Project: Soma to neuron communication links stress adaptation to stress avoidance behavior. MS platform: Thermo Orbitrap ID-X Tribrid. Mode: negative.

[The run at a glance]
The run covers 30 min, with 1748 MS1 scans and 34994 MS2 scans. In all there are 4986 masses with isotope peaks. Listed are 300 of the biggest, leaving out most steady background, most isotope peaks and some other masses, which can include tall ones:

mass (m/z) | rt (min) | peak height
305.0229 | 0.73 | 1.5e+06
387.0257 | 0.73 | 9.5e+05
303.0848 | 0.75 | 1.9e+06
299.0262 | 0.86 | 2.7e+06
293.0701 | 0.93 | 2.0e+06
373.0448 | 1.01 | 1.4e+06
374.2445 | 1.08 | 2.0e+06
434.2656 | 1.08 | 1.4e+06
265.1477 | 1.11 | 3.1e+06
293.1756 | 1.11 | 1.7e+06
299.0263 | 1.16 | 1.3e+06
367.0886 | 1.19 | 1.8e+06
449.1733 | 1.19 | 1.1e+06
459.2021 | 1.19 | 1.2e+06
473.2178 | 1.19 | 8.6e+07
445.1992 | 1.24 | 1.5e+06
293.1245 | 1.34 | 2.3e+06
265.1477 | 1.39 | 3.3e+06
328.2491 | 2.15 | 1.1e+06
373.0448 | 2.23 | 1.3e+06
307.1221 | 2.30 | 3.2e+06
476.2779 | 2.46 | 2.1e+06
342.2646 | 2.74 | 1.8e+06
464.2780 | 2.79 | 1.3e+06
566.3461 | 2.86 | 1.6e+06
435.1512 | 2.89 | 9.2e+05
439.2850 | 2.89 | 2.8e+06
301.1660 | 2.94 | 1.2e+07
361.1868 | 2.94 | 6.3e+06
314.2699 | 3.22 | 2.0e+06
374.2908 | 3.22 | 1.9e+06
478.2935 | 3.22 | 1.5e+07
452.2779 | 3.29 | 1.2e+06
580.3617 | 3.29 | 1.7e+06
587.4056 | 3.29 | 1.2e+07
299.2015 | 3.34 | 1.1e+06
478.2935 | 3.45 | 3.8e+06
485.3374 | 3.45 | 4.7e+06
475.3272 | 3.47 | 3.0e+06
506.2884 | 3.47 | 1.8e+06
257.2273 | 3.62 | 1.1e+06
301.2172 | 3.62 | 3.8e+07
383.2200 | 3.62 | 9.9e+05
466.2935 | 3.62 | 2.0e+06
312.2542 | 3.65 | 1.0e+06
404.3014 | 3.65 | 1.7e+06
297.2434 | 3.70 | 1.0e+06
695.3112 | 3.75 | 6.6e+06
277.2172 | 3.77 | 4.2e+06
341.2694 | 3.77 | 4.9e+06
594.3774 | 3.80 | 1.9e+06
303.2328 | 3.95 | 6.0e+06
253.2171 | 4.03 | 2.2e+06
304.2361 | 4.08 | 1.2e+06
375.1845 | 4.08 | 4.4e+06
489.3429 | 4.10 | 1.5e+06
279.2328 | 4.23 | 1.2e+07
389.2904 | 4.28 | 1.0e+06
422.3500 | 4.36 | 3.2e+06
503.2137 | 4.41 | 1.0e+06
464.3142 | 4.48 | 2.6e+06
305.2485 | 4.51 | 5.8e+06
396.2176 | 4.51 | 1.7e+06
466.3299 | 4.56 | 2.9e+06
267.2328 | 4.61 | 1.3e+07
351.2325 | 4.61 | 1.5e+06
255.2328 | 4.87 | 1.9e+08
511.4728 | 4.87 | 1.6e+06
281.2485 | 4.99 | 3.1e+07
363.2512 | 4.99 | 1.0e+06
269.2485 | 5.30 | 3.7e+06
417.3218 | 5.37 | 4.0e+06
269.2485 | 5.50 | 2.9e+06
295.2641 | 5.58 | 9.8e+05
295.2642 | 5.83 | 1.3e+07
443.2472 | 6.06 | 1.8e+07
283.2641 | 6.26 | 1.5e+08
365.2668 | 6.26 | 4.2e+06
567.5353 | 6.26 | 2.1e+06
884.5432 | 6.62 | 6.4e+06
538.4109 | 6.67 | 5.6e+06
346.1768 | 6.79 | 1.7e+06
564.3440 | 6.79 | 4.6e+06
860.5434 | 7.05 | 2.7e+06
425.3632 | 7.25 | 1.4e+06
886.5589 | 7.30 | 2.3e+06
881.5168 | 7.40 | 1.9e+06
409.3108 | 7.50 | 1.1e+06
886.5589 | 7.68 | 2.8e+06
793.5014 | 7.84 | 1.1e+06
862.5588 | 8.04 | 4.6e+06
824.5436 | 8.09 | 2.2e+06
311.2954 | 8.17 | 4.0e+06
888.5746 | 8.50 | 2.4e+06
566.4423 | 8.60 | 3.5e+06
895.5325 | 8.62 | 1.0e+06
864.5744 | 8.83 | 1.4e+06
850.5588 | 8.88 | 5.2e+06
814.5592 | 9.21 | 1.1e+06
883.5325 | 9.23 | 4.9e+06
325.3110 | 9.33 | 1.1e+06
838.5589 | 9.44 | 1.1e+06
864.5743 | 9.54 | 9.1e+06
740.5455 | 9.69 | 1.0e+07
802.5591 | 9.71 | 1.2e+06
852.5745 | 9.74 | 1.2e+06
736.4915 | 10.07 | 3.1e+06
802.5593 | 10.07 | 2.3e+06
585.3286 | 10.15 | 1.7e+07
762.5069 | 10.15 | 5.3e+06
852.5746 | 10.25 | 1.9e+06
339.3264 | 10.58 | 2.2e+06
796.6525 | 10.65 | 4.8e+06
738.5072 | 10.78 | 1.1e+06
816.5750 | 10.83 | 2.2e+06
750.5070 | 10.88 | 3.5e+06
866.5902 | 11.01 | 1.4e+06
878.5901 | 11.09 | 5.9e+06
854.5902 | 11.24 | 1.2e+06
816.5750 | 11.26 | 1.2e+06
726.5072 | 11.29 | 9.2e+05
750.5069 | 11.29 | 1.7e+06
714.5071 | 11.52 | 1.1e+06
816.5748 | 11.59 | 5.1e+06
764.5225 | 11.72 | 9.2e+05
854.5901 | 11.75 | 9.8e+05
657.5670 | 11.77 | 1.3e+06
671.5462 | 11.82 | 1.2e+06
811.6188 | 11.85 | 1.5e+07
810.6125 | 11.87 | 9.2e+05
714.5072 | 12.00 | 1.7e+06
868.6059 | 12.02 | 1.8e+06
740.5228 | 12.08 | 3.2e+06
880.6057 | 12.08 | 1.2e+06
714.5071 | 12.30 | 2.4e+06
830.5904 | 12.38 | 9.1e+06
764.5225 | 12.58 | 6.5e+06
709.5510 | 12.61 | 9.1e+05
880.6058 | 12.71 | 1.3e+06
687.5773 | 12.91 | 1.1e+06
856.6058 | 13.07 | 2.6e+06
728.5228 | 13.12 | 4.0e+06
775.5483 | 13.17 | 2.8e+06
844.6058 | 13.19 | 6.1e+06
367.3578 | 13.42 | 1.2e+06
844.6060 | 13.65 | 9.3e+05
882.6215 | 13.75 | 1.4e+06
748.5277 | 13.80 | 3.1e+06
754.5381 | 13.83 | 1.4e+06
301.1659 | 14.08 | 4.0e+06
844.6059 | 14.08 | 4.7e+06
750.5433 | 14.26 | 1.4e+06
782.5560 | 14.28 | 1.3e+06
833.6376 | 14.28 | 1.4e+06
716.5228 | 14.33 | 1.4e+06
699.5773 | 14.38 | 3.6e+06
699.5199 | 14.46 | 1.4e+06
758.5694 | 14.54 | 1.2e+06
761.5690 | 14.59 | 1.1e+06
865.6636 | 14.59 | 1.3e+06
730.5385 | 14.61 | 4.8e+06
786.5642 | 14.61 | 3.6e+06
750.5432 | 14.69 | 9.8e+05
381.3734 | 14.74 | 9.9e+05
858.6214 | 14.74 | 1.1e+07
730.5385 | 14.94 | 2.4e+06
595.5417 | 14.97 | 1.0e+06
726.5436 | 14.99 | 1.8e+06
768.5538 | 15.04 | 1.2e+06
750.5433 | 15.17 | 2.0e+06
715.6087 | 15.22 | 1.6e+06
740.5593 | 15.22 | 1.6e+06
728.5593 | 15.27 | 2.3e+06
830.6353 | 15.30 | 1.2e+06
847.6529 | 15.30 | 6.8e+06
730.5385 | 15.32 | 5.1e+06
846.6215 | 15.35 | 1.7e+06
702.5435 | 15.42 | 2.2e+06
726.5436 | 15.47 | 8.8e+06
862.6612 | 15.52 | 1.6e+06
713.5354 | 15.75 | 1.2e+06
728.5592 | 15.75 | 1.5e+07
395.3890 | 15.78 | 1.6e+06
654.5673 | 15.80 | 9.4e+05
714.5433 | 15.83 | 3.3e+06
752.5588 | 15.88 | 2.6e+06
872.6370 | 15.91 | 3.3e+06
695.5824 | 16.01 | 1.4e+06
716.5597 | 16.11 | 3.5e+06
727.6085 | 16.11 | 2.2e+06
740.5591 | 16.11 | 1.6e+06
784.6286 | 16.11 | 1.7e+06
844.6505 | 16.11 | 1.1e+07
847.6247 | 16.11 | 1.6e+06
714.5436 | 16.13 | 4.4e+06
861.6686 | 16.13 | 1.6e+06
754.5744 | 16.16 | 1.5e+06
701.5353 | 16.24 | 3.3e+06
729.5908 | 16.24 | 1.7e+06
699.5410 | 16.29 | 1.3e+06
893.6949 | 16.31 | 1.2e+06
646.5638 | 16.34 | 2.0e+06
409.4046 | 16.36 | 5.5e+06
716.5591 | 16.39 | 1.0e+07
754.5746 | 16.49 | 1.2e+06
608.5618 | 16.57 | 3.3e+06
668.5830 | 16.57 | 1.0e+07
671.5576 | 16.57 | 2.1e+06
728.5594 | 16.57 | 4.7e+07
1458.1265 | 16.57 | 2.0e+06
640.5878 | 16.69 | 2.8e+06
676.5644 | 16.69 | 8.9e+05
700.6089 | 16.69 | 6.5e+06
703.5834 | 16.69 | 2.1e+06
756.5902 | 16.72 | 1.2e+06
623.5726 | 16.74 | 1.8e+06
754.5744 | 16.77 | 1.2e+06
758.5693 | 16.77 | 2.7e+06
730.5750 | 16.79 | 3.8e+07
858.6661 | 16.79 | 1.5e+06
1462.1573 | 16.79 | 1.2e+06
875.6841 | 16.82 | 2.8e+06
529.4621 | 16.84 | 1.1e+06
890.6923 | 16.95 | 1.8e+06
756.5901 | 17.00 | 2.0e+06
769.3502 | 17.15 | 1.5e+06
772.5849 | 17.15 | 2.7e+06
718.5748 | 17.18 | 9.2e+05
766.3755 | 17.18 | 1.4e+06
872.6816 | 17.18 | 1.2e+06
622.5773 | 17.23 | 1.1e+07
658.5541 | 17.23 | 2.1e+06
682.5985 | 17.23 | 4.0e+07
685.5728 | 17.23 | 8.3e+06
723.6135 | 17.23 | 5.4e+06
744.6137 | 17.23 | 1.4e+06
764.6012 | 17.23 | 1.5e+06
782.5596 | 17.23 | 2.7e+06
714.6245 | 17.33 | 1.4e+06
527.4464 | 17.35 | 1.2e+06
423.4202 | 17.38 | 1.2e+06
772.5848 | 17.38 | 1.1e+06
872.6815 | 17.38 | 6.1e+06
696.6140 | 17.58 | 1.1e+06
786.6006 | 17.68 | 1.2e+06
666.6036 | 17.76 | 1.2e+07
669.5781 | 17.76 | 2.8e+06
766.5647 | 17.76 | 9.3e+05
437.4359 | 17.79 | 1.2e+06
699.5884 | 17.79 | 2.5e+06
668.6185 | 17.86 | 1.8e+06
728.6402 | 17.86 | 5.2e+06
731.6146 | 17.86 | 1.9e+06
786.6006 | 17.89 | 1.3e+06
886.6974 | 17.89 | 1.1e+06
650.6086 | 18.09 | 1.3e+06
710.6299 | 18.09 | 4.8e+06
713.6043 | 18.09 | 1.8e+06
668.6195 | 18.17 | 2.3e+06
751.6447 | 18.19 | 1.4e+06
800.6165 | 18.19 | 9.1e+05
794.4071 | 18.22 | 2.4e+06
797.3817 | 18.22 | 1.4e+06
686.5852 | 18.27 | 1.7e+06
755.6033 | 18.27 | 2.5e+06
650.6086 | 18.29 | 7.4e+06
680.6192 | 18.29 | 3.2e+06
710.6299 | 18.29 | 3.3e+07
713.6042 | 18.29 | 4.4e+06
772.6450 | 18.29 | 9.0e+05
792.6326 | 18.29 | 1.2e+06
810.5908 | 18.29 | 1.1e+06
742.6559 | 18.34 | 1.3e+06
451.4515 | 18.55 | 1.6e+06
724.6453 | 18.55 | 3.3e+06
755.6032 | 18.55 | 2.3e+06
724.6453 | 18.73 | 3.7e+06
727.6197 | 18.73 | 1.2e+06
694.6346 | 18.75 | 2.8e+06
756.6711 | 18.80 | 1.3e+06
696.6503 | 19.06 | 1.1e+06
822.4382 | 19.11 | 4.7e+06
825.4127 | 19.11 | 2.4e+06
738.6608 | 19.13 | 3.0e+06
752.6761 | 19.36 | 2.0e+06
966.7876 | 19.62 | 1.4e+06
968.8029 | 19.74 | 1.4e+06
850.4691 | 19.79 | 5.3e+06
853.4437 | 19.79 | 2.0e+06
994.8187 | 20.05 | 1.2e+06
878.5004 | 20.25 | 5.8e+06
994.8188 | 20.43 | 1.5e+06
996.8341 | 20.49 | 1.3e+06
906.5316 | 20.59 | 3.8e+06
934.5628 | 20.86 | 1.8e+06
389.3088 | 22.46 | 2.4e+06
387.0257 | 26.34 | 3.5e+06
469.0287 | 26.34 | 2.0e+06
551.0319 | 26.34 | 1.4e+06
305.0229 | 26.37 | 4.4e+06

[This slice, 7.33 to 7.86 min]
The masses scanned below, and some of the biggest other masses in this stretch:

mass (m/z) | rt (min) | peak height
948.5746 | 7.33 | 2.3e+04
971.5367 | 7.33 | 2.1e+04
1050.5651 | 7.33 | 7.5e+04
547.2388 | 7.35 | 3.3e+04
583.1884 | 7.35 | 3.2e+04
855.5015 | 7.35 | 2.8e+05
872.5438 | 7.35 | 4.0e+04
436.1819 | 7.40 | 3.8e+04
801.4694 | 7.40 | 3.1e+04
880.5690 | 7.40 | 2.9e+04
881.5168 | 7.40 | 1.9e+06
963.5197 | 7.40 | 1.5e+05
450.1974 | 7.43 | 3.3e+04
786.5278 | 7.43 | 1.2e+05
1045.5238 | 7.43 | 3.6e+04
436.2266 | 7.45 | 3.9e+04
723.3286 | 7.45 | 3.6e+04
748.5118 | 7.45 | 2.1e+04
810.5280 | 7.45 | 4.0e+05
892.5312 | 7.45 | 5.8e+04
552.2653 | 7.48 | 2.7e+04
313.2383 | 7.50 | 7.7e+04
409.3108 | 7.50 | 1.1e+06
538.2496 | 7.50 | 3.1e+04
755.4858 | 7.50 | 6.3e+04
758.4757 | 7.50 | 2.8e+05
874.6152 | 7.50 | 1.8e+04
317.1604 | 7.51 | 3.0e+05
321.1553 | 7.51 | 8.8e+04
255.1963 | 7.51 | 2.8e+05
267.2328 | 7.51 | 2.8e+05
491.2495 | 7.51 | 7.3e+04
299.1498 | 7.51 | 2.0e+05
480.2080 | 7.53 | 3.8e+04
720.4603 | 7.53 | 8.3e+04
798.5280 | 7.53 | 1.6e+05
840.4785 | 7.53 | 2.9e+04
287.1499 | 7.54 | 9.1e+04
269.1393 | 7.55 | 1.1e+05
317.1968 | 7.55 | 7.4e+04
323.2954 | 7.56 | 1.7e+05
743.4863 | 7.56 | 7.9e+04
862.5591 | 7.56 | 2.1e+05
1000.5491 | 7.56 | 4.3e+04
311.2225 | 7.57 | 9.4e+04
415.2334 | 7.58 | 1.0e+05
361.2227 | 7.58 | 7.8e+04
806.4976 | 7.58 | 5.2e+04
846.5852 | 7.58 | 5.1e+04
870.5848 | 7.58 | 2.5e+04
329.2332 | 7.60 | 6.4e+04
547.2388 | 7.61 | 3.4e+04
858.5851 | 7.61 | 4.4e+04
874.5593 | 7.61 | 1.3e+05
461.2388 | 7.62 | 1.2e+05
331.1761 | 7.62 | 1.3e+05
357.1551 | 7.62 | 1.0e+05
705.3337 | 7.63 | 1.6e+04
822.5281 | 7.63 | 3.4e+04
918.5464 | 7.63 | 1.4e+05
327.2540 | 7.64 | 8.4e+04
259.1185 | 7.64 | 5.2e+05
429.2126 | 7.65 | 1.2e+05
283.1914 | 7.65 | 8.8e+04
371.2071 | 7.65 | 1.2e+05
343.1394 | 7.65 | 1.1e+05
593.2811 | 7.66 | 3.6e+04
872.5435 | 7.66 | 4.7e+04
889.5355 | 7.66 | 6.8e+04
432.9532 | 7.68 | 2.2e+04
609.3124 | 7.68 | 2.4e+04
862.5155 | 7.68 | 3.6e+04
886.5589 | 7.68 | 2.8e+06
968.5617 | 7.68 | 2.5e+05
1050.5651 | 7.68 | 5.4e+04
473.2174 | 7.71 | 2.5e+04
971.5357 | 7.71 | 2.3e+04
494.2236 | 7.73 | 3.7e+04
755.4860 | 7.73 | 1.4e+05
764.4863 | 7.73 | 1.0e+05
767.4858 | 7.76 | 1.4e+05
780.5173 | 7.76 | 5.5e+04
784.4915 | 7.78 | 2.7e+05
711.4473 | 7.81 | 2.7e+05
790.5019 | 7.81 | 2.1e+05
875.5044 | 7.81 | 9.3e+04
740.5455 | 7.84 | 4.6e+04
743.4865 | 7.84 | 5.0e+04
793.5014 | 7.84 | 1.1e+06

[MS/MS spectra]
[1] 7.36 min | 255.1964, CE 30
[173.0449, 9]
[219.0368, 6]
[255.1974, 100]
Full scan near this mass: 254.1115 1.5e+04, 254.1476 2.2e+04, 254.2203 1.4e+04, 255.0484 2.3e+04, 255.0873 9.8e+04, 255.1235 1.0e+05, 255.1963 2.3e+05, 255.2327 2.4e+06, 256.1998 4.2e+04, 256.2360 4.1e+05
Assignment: Ion formula C15H27O3-; adduct and structure open. A better scan would help confirm this. The spectrum may be mixed.

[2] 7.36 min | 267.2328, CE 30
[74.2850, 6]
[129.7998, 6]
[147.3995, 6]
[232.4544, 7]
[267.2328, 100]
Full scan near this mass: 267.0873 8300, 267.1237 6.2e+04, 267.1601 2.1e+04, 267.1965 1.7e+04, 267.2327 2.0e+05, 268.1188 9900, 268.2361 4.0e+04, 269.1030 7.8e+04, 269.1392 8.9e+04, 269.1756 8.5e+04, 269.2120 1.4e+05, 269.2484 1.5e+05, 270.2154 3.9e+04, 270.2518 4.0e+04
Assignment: Ion formula C17H31O2-; adduct and structure open. A better scan would help confirm this.

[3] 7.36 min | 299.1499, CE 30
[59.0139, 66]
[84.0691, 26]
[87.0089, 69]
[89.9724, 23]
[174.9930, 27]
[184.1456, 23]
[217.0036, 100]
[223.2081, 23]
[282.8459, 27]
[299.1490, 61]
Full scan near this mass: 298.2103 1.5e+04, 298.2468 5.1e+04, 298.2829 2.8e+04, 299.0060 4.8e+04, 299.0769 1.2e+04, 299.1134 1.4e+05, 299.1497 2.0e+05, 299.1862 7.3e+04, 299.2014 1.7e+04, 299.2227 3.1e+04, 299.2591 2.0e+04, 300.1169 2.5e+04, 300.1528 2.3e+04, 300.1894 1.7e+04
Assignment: Tentative composition C15H23O6-. A better scan would help confirm this. The spectrum may be mixed.

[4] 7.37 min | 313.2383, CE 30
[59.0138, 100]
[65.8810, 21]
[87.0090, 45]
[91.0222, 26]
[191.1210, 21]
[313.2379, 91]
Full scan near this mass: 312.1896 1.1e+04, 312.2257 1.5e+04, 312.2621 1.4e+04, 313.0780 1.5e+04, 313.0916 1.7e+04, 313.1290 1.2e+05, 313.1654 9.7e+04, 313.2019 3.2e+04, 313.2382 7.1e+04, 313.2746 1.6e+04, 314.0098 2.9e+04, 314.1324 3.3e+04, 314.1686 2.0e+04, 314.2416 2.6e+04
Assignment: Tentative composition C18H33O4-. (p = 0.85) The spectrum may be mixed.
Fragment ions:
- 59.0138 = C2H3O2-
- 87.0090 = C3H3O3-
- 313.2379 = C18H33O4- precursor

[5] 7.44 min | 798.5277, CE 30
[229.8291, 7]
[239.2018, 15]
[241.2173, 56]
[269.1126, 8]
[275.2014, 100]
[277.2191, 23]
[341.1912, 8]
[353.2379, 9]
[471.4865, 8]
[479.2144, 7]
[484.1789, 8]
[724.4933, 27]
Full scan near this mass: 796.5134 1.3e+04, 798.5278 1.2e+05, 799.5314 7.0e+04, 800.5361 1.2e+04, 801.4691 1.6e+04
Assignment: The fragments point to phosphatidylcholine: PC 15:0_18:4, C41H74NO8P, [M+CH3COO]-.
Fragment ions:
- 239.2018 = C15H27O2-
- 241.2173 = C15H29O2-
- 275.2014 = C18H27O2-
- 341.1912 = C25H25O-
- 724.4933 = C40H71NO8P-

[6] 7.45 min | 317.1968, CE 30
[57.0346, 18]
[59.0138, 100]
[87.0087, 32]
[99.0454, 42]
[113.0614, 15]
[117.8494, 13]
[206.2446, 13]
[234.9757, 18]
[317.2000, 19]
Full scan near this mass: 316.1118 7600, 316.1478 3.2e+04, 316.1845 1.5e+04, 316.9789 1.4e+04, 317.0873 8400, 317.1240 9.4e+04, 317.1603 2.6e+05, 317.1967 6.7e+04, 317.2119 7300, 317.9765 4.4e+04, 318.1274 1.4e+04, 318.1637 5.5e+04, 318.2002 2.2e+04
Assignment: Ion formula C16H29O6-; adduct and structure open. (p = 0.98).
Fragment ions:
- 57.0346 = C3H5O-
- 59.0138 = C2H3O2-
- 87.0087 = C3H3O3-
- 99.0454 = C5H7O2-
- 113.0614 = C6H9O2-
- 317.2000 = C16H29O6- precursor

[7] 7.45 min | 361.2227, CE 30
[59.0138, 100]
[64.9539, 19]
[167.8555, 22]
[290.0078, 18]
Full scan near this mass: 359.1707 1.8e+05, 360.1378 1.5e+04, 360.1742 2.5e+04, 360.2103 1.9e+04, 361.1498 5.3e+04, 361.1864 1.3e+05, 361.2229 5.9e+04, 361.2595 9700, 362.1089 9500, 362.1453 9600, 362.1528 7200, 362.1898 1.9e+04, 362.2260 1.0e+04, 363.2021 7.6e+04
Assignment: Ion formula C18H33O7-; adduct and structure open. (p = 0.97).
Fragment ions:
- 59.0138 = C2H3O2-

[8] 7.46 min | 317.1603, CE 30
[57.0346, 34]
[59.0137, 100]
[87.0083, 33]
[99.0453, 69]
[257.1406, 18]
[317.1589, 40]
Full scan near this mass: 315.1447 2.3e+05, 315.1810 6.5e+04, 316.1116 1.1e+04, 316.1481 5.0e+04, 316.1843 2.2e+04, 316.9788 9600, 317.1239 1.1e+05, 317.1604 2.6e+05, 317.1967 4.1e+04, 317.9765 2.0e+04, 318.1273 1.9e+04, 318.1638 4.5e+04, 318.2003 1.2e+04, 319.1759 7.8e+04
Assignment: Ion formula C15H25O7-; adduct and structure open. (p = 0.92).
Fragment ions:
- 57.0346 = C3H5O-
- 59.0137 = C2H3O2-
- 87.0083 = C3H3O3-
- 99.0453 = C5H7O2-
- 317.1589 = C15H25O7- precursor

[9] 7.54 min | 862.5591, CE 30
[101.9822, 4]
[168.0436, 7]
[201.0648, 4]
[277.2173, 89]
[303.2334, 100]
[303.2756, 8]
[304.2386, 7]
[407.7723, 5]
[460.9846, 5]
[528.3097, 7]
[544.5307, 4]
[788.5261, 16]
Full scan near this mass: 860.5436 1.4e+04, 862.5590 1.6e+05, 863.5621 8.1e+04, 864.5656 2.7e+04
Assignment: The fragments point to phosphatidylcholine: PC 18:3_20:4, C46H78NO8P, [M+CH3COO]-.
Fragment ions:
- 168.0436 = C4H11NO4P-
- 277.2173 = C18H29O2-
- 303.2334 = C20H31O2-
- 528.3097 = C27H47NO7P-
- 544.5307 = C33H70NO4-

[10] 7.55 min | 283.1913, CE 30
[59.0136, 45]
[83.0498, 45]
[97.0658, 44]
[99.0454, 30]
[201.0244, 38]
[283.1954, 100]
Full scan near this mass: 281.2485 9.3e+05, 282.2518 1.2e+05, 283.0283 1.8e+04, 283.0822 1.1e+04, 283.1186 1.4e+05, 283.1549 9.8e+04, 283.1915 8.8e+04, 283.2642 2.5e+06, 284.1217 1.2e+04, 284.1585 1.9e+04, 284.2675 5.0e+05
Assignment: Tentative composition C16H27O4-. (p = 0.53) The spectrum may be mixed.
Fragment ions:
- 59.0136 = C2H3O2-
- 83.0498 = C5H7O-
- 97.0658 = C6H9O-
- 99.0454 = C5H7O2-

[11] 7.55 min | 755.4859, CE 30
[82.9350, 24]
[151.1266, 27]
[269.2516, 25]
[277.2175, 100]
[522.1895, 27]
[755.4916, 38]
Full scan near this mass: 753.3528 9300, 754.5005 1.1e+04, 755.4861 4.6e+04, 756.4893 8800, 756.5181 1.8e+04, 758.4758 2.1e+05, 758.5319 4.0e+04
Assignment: Tentative composition C41H72O10P-.
Fragment ions:
- 277.2175 = C18H29O2-
- 755.4916 = C41H72O10P- precursor

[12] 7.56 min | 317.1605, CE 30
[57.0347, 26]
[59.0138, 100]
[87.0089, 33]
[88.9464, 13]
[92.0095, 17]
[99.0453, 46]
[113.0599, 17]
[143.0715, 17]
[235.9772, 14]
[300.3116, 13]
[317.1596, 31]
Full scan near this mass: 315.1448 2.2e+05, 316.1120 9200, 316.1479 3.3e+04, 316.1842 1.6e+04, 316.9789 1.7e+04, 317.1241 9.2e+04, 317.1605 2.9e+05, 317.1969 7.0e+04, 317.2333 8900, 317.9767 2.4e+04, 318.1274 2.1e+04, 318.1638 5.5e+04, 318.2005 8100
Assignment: Ion formula C15H25O7-; adduct and structure open. (p = 0.92).
Fragment ions:
- 57.0347 = C3H5O-
- 59.0138 = C2H3O2-
- 87.0089 = C3H3O3-
- 99.0453 = C5H7O2-
- 113.0599 = C6H9O2-
- 143.0715 = C7H11O3-
- 317.1596 = C15H25O7- precursor

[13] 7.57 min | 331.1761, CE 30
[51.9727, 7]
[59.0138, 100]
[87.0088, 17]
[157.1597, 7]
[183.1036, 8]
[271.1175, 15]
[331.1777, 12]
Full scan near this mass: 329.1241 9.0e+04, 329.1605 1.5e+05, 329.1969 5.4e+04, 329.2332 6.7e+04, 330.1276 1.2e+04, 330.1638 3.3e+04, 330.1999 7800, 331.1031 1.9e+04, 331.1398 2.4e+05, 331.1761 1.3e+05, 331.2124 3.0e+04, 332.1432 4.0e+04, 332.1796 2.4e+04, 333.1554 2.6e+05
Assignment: Ion formula C16H27O7-; adduct and structure open. (p = 0.98).
Fragment ions:
- 59.0138 = C2H3O2-
- 87.0088 = C3H3O3-
- 157.1597 = C10H21O-
- 183.1036 = C10H15O3-
- 331.1777 = C16H27O7- precursor

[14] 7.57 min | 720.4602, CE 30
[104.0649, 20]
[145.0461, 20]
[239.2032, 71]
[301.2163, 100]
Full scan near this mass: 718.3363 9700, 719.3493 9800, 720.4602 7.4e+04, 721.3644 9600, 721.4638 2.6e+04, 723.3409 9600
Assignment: Tentative composition C40H67NO8P-.

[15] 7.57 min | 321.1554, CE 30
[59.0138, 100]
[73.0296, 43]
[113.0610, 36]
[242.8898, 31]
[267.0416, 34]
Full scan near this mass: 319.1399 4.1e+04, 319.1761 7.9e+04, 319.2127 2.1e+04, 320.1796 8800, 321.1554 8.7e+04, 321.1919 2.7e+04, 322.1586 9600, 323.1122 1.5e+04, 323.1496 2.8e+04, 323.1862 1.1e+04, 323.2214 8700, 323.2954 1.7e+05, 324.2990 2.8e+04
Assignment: Tentative composition C14H25O8-. (p = 0.64).
Fragment ions:
- 59.0138 = C2H3O2-
- 73.0296 = C3H5O2-
- 113.0610 = C6H9O2-

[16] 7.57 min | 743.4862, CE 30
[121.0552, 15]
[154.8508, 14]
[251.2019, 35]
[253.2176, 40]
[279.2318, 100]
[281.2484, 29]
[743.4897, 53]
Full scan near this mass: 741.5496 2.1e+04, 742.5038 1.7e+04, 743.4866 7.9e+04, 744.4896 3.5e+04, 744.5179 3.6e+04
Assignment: Ion formula C40H72O10P-; adduct and structure open.

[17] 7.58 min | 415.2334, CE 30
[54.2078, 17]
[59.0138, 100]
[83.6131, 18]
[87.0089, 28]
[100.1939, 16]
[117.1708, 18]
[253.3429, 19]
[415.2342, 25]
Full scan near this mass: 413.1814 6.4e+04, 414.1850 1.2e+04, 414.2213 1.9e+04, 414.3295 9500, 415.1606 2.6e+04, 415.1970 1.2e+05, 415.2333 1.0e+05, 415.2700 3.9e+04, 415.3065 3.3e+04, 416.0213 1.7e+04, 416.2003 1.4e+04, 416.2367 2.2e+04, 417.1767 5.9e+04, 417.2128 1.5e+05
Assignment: Ion formula C21H35O8-; adduct and structure open. (p = 0.99) The spectrum may be mixed.
Fragment ions:
- 59.0138 = C2H3O2-
- 87.0089 = C3H3O3-
- 415.2342 = C21H35O8- precursor

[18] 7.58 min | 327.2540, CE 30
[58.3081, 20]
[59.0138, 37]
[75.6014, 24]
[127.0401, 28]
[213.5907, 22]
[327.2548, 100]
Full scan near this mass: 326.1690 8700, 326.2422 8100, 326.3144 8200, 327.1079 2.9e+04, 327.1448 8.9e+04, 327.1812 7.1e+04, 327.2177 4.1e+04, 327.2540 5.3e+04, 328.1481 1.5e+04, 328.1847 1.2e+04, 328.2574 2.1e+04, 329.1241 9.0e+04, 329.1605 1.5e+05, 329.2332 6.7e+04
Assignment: Ion formula C19H35O4-; adduct and structure open. A better scan would help confirm this. The spectrum may be mixed.

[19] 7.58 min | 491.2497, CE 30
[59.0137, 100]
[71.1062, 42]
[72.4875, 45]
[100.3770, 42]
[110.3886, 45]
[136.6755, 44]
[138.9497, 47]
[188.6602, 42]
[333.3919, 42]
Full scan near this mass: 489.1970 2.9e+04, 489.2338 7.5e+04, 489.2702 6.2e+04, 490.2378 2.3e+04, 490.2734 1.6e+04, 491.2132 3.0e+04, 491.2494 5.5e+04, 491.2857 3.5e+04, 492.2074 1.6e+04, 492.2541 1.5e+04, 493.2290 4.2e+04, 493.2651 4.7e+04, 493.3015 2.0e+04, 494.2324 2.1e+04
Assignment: Tentative composition C23H39O11-. A better scan would help confirm this. Some main peaks are unassigned, so the spectrum may be mixed. The spectrum may be mixed.

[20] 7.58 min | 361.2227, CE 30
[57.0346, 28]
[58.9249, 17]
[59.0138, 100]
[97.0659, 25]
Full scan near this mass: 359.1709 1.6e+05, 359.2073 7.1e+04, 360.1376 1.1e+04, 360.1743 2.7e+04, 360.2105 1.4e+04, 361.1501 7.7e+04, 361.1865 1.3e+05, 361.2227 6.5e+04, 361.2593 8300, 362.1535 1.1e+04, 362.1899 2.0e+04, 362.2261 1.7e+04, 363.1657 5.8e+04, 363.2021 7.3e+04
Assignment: Ion formula C18H33O7-; adduct and structure open. (p = 0.97).
Fragment ions:
- 57.0346 = C3H5O-
- 59.0138 = C2H3O2-
- 97.0659 = C6H9O-

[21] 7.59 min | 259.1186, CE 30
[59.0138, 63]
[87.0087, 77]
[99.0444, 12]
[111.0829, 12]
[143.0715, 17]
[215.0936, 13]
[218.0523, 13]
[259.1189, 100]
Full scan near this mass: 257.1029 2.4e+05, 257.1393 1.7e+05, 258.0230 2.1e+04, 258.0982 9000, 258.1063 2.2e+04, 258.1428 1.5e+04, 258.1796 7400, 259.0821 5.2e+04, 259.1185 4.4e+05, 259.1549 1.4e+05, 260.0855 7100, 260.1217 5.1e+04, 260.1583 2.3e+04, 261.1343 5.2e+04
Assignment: Ion formula C12H19O6-; adduct and structure open. (p = 1.00).
Fragment ions:
- 59.0138 = C2H3O2-
- 87.0087 = C3H3O3-
- 99.0444 = C5H7O2-
- 143.0715 = C7H11O3-
- 259.1189 = C12H19O6- precursor

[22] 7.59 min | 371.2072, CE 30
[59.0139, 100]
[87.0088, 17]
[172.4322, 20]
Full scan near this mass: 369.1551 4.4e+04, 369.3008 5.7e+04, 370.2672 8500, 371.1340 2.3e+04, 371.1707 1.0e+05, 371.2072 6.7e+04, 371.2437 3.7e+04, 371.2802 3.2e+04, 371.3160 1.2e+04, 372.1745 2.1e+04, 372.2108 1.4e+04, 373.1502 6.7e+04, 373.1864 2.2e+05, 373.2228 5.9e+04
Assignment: Tentative composition C19H31O7-. (p = 0.67) The spectrum may be mixed.
Fragment ions:
- 59.0139 = C2H3O2-
- 87.0088 = C3H3O3-

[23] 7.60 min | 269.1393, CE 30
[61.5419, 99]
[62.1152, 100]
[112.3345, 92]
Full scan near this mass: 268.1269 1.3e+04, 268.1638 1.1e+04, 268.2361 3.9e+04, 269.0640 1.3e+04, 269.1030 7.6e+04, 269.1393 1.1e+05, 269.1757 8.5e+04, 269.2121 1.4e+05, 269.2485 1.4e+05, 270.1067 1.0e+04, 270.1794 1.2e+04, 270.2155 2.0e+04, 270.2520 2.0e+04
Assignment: Tentative composition C14H21O5-. A better scan would help confirm this. The spectrum may be mixed.

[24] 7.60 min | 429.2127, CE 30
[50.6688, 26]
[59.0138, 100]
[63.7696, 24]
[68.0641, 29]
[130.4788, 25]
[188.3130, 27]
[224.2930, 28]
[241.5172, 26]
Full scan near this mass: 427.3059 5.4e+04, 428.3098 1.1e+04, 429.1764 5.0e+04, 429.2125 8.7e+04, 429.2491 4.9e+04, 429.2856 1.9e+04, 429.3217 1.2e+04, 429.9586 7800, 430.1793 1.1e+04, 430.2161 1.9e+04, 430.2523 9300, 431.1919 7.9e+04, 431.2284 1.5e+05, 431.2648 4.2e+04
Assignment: Tentative composition C21H33O9-. A better scan would help confirm this. Some main peaks are unassigned, so the spectrum may be mixed. The spectrum may be mixed.

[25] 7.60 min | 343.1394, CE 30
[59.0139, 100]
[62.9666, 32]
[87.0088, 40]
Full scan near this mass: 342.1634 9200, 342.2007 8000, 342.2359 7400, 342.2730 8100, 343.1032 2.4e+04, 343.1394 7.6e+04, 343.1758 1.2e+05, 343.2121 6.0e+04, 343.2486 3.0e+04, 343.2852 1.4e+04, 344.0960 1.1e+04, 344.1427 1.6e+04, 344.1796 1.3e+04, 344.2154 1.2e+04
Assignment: Ion formula C16H23O8-; adduct and structure open. (p = 0.90).
Fragment ions:
- 59.0139 = C2H3O2-
- 87.0088 = C3H3O3-

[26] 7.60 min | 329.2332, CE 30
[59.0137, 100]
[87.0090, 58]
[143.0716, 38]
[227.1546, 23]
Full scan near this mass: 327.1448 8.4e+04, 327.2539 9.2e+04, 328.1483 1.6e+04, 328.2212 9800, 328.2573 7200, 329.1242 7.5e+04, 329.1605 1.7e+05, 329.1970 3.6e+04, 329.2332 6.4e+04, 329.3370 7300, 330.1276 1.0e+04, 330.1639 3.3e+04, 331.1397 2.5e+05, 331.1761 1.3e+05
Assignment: Tentative composition C18H33O5-. (p = 0.57) The spectrum may be mixed.
Fragment ions:
- 59.0137 = C2H3O2-
- 87.0090 = C3H3O3-
- 143.0716 = C7H11O3-

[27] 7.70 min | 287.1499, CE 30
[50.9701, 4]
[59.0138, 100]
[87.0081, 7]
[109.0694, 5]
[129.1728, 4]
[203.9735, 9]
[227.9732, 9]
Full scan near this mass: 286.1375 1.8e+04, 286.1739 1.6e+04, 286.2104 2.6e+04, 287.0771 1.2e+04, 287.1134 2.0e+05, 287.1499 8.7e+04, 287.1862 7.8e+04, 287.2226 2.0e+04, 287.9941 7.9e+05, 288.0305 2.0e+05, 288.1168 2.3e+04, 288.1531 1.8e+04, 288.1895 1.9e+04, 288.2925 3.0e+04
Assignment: Tentative composition C14H23O6-. (p = 0.57) The spectrum may be mixed.
Fragment ions:
- 59.0138 = C2H3O2-
- 87.0081 = C3H3O3-

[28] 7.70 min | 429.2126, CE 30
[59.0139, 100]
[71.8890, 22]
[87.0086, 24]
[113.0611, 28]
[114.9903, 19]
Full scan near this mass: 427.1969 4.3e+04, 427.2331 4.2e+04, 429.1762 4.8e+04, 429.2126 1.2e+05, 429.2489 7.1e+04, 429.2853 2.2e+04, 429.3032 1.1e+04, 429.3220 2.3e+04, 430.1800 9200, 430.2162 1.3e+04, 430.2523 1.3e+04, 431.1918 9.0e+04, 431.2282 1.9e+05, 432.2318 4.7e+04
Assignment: Tentative composition C21H33O9-. A better scan would help confirm this. (p = 0.85) The spectrum may be mixed.
Fragment ions:
- 59.0139 = C2H3O2-
- 87.0086 = C3H3O3-
- 113.0611 = C6H9O2-

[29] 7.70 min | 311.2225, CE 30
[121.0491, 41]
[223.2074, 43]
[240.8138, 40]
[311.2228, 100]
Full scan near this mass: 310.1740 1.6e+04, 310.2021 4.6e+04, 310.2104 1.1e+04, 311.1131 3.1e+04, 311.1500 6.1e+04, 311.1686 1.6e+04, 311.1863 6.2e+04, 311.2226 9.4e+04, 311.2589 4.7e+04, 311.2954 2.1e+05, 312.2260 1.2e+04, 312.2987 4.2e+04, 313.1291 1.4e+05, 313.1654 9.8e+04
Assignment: Tentative composition C18H31O4-. The spectrum may be mixed.

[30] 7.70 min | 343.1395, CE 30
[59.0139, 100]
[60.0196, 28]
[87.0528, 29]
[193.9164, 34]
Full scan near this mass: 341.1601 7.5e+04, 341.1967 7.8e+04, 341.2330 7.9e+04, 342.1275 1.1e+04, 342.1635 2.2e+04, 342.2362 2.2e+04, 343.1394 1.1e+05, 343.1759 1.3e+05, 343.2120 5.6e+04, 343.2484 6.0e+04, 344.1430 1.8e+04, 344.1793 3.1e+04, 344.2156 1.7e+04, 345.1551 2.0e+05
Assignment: Tentative composition C16H23O8-. (p = 0.72) The spectrum may be mixed.
Fragment ions:
- 59.0139 = C2H3O2-

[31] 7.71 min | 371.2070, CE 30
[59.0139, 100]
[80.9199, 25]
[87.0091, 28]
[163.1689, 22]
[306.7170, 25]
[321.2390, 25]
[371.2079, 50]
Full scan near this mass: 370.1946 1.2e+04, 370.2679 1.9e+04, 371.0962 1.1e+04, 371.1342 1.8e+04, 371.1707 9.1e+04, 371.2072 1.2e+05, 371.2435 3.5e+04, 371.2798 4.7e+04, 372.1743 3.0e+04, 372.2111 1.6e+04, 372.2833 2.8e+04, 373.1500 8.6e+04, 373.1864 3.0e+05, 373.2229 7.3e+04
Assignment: Tentative composition C19H31O7-. (p = 0.65) The spectrum may be mixed.
Fragment ions:
- 59.0139 = C2H3O2-
- 87.0091 = C3H3O3-
- 371.2079 = C19H31O7- precursor

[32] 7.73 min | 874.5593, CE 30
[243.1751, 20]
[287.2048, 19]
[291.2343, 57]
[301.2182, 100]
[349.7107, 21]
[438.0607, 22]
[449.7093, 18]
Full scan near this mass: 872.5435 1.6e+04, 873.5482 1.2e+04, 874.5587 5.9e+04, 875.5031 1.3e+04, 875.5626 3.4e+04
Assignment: Tentatively the lipid PC 40:8 (C48H80NO8P, [M+HCOO]-).

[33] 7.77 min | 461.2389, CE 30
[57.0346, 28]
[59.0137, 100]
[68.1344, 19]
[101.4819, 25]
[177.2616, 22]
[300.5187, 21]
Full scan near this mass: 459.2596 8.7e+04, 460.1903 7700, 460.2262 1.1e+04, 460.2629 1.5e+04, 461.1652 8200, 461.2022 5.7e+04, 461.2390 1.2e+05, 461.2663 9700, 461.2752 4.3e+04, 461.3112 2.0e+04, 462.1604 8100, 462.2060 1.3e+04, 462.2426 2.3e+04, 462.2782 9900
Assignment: Ion formula C22H37O10-; adduct and structure open. A better scan would help confirm this. (p = 0.98) The spectrum may be mixed.
Fragment ions:
- 57.0346 = C3H5O-
- 59.0137 = C2H3O2-

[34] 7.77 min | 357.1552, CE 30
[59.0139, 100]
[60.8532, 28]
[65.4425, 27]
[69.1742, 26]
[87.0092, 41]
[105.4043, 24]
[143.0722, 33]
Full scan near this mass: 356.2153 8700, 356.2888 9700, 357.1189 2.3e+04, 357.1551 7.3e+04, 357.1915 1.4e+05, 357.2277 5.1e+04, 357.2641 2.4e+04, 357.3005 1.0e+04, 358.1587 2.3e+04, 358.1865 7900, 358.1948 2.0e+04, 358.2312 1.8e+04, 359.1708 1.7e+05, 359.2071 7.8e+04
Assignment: Ion formula C17H25O8-; adduct and structure open. (p = 0.96) The spectrum may be mixed.
Fragment ions:
- 59.0139 = C2H3O2-
- 87.0092 = C3H3O3-
- 143.0722 = C7H11O3-

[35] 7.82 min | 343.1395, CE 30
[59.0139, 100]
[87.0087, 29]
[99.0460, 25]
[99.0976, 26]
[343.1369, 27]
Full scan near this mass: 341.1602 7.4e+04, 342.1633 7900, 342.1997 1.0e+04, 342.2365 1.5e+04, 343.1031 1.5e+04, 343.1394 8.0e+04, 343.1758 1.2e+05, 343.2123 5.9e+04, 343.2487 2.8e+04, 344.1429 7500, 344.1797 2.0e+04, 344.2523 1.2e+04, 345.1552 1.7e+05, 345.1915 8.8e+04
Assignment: Ion formula C16H23O8-; adduct and structure open. (p = 0.97).
Fragment ions:
- 59.0139 = C2H3O2-
- 87.0087 = C3H3O3-
- 99.0460 = C5H7O2-
- 343.1369 = C16H23O8- precursor

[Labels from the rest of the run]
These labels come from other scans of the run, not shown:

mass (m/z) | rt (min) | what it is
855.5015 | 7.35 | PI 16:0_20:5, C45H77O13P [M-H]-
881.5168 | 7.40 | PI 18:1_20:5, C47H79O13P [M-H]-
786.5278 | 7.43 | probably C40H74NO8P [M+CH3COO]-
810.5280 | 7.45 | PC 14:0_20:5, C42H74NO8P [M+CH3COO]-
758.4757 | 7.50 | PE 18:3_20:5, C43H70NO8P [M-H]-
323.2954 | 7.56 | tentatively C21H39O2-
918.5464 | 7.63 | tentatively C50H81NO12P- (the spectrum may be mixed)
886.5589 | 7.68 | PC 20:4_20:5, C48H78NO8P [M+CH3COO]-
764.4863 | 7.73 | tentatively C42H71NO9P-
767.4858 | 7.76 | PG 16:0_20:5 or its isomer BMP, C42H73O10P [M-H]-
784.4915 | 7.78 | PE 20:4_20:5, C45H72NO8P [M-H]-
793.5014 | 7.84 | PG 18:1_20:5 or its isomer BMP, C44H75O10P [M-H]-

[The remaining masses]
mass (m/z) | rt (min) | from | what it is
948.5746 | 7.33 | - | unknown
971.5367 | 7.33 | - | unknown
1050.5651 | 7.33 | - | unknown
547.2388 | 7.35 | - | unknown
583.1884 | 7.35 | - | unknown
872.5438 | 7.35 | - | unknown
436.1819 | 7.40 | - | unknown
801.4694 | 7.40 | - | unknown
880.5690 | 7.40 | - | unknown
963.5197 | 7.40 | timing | probably [M-H+CH3COONa]- of the molecule that gives 881.5168 (PI 18:1_20:5)
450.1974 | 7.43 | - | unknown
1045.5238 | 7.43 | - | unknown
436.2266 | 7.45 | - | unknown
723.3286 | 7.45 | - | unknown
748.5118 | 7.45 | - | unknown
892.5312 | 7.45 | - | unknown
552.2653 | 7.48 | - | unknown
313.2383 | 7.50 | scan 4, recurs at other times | tentatively C18H33O4- (the spectrum may be mixed) (perhaps background, or a peak's tail)
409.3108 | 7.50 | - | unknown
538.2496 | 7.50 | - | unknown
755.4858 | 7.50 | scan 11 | tentatively C41H72O10P-
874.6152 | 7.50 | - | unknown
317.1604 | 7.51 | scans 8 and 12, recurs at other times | C15H25O7- (perhaps background, or a peak's tail)
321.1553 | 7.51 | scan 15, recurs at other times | tentatively C14H25O8- (perhaps background, or a peak's tail)
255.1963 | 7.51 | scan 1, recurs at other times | probably C15H27O3- (the spectrum may be mixed) (perhaps background, or a peak's tail)
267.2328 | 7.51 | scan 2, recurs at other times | probably C17H31O2- (perhaps background, or a peak's tail)
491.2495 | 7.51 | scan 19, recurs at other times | tentatively C23H39O11- (the spectrum may be mixed) (perhaps background, or a peak's tail)
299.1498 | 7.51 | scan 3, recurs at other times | tentatively C15H23O6- (the spectrum may be mixed) (perhaps background, or a peak's tail)
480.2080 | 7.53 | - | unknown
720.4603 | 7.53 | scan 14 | tentatively C40H67NO8P-
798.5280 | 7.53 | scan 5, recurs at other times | PC 15:0_18:4, C41H74NO8P [M+CH3COO]- (perhaps background, or a peak's tail)
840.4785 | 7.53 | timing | probably [M-H+CH3COONa]- of the molecule that gives 758.4757 (PE 18:3_20:5)
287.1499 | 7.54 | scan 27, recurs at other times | tentatively C14H23O6- (the spectrum may be mixed) (perhaps background, or a peak's tail)
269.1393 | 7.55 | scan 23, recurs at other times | tentatively C14H21O5- (the spectrum may be mixed) (perhaps background, or a peak's tail)
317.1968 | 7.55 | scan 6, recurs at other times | C16H29O6- (perhaps background, or a peak's tail)
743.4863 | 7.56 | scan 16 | probably C40H72O10P-
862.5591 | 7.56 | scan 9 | PC 18:3_20:4, C46H78NO8P [M+CH3COO]-
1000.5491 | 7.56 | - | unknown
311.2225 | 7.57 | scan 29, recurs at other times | tentatively C18H31O4- (the spectrum may be mixed) (perhaps background, or a peak's tail)
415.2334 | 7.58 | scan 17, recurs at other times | C21H35O8- (the spectrum may be mixed) (perhaps background, or a peak's tail)
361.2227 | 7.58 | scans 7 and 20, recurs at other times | C18H33O7- (perhaps background, or a peak's tail)
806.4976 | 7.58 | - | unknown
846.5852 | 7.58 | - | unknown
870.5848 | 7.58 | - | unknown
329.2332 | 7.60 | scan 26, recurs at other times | tentatively C18H33O5- (the spectrum may be mixed) (perhaps background, or a peak's tail)
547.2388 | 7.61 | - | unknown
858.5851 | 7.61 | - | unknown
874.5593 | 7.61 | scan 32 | tentatively PC 40:8, C48H80NO8P [M+HCOO]-
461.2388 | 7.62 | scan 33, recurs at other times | probably C22H37O10- (the spectrum may be mixed) (perhaps background, or a peak's tail)
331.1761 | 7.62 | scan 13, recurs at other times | C16H27O7- (perhaps background, or a peak's tail)
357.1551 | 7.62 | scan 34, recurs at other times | C17H25O8- (the spectrum may be mixed) (perhaps background, or a peak's tail)
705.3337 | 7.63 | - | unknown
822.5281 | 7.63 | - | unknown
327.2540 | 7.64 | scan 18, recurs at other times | probably C19H35O4- (the spectrum may be mixed) (perhaps background, or a peak's tail)
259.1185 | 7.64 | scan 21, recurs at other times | C12H19O6- (perhaps background, or a peak's tail)
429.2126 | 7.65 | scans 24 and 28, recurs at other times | tentatively C21H33O9- (the spectrum may be mixed) (perhaps background, or a peak's tail)
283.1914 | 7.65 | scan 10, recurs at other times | tentatively C16H27O4- (the spectrum may be mixed) (perhaps background, or a peak's tail)
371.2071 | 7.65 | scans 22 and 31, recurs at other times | tentatively C19H31O7- (the spectrum may be mixed) (perhaps background, or a peak's tail)
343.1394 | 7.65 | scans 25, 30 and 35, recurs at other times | C16H23O8- (perhaps background, or a peak's tail)
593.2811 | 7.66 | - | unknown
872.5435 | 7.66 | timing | probably [M+HCOO]- of the molecule that gives 886.5589 (PC 20:4_20:5)
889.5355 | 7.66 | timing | probably [M+NO3]- of the molecule that gives 886.5589 (PC 20:4_20:5)
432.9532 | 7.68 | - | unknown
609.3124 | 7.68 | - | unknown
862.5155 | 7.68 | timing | probably [M+Cl]- of the molecule that gives 886.5589 (PC 20:4_20:5)
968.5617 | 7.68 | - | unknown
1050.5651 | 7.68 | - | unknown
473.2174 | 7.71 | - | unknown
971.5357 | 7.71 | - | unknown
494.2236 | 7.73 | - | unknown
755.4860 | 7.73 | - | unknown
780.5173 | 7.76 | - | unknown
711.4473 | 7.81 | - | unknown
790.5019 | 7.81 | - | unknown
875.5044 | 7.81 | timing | probably [M-H+CH3COONa]- of the molecule that gives 793.5014 (PG 18:1_20:5 or its isomer BMP)
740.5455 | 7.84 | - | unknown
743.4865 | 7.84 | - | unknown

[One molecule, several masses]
- At 7.40 min, 2 masses probably come from one molecule, PI 18:1_20:5 (C47H79O13P): 881.5168 [M-H]- and 963.5197 [M-H+CH3COONa]-.
- At 7.50 min, 2 masses probably come from one molecule, PE 18:3_20:5 (C43H70NO8P): 758.4757 [M-H]- and 840.4785 [M-H+CH3COONa]-.
- At 7.68 min, 4 masses probably come from one molecule, PC 20:4_20:5 (C48H78NO8P): 886.5589 [M+CH3COO]-, 872.5435 [M+HCOO]-, 862.5155 [M+Cl]- and 889.5355 [M+NO3]-.
- At 7.84 min, 2 masses probably come from one molecule, PG 18:1_20:5 or its isomer BMP (C44H75O10P): 793.5014 [M-H]- and 875.5044 [M-H+CH3COONa]-.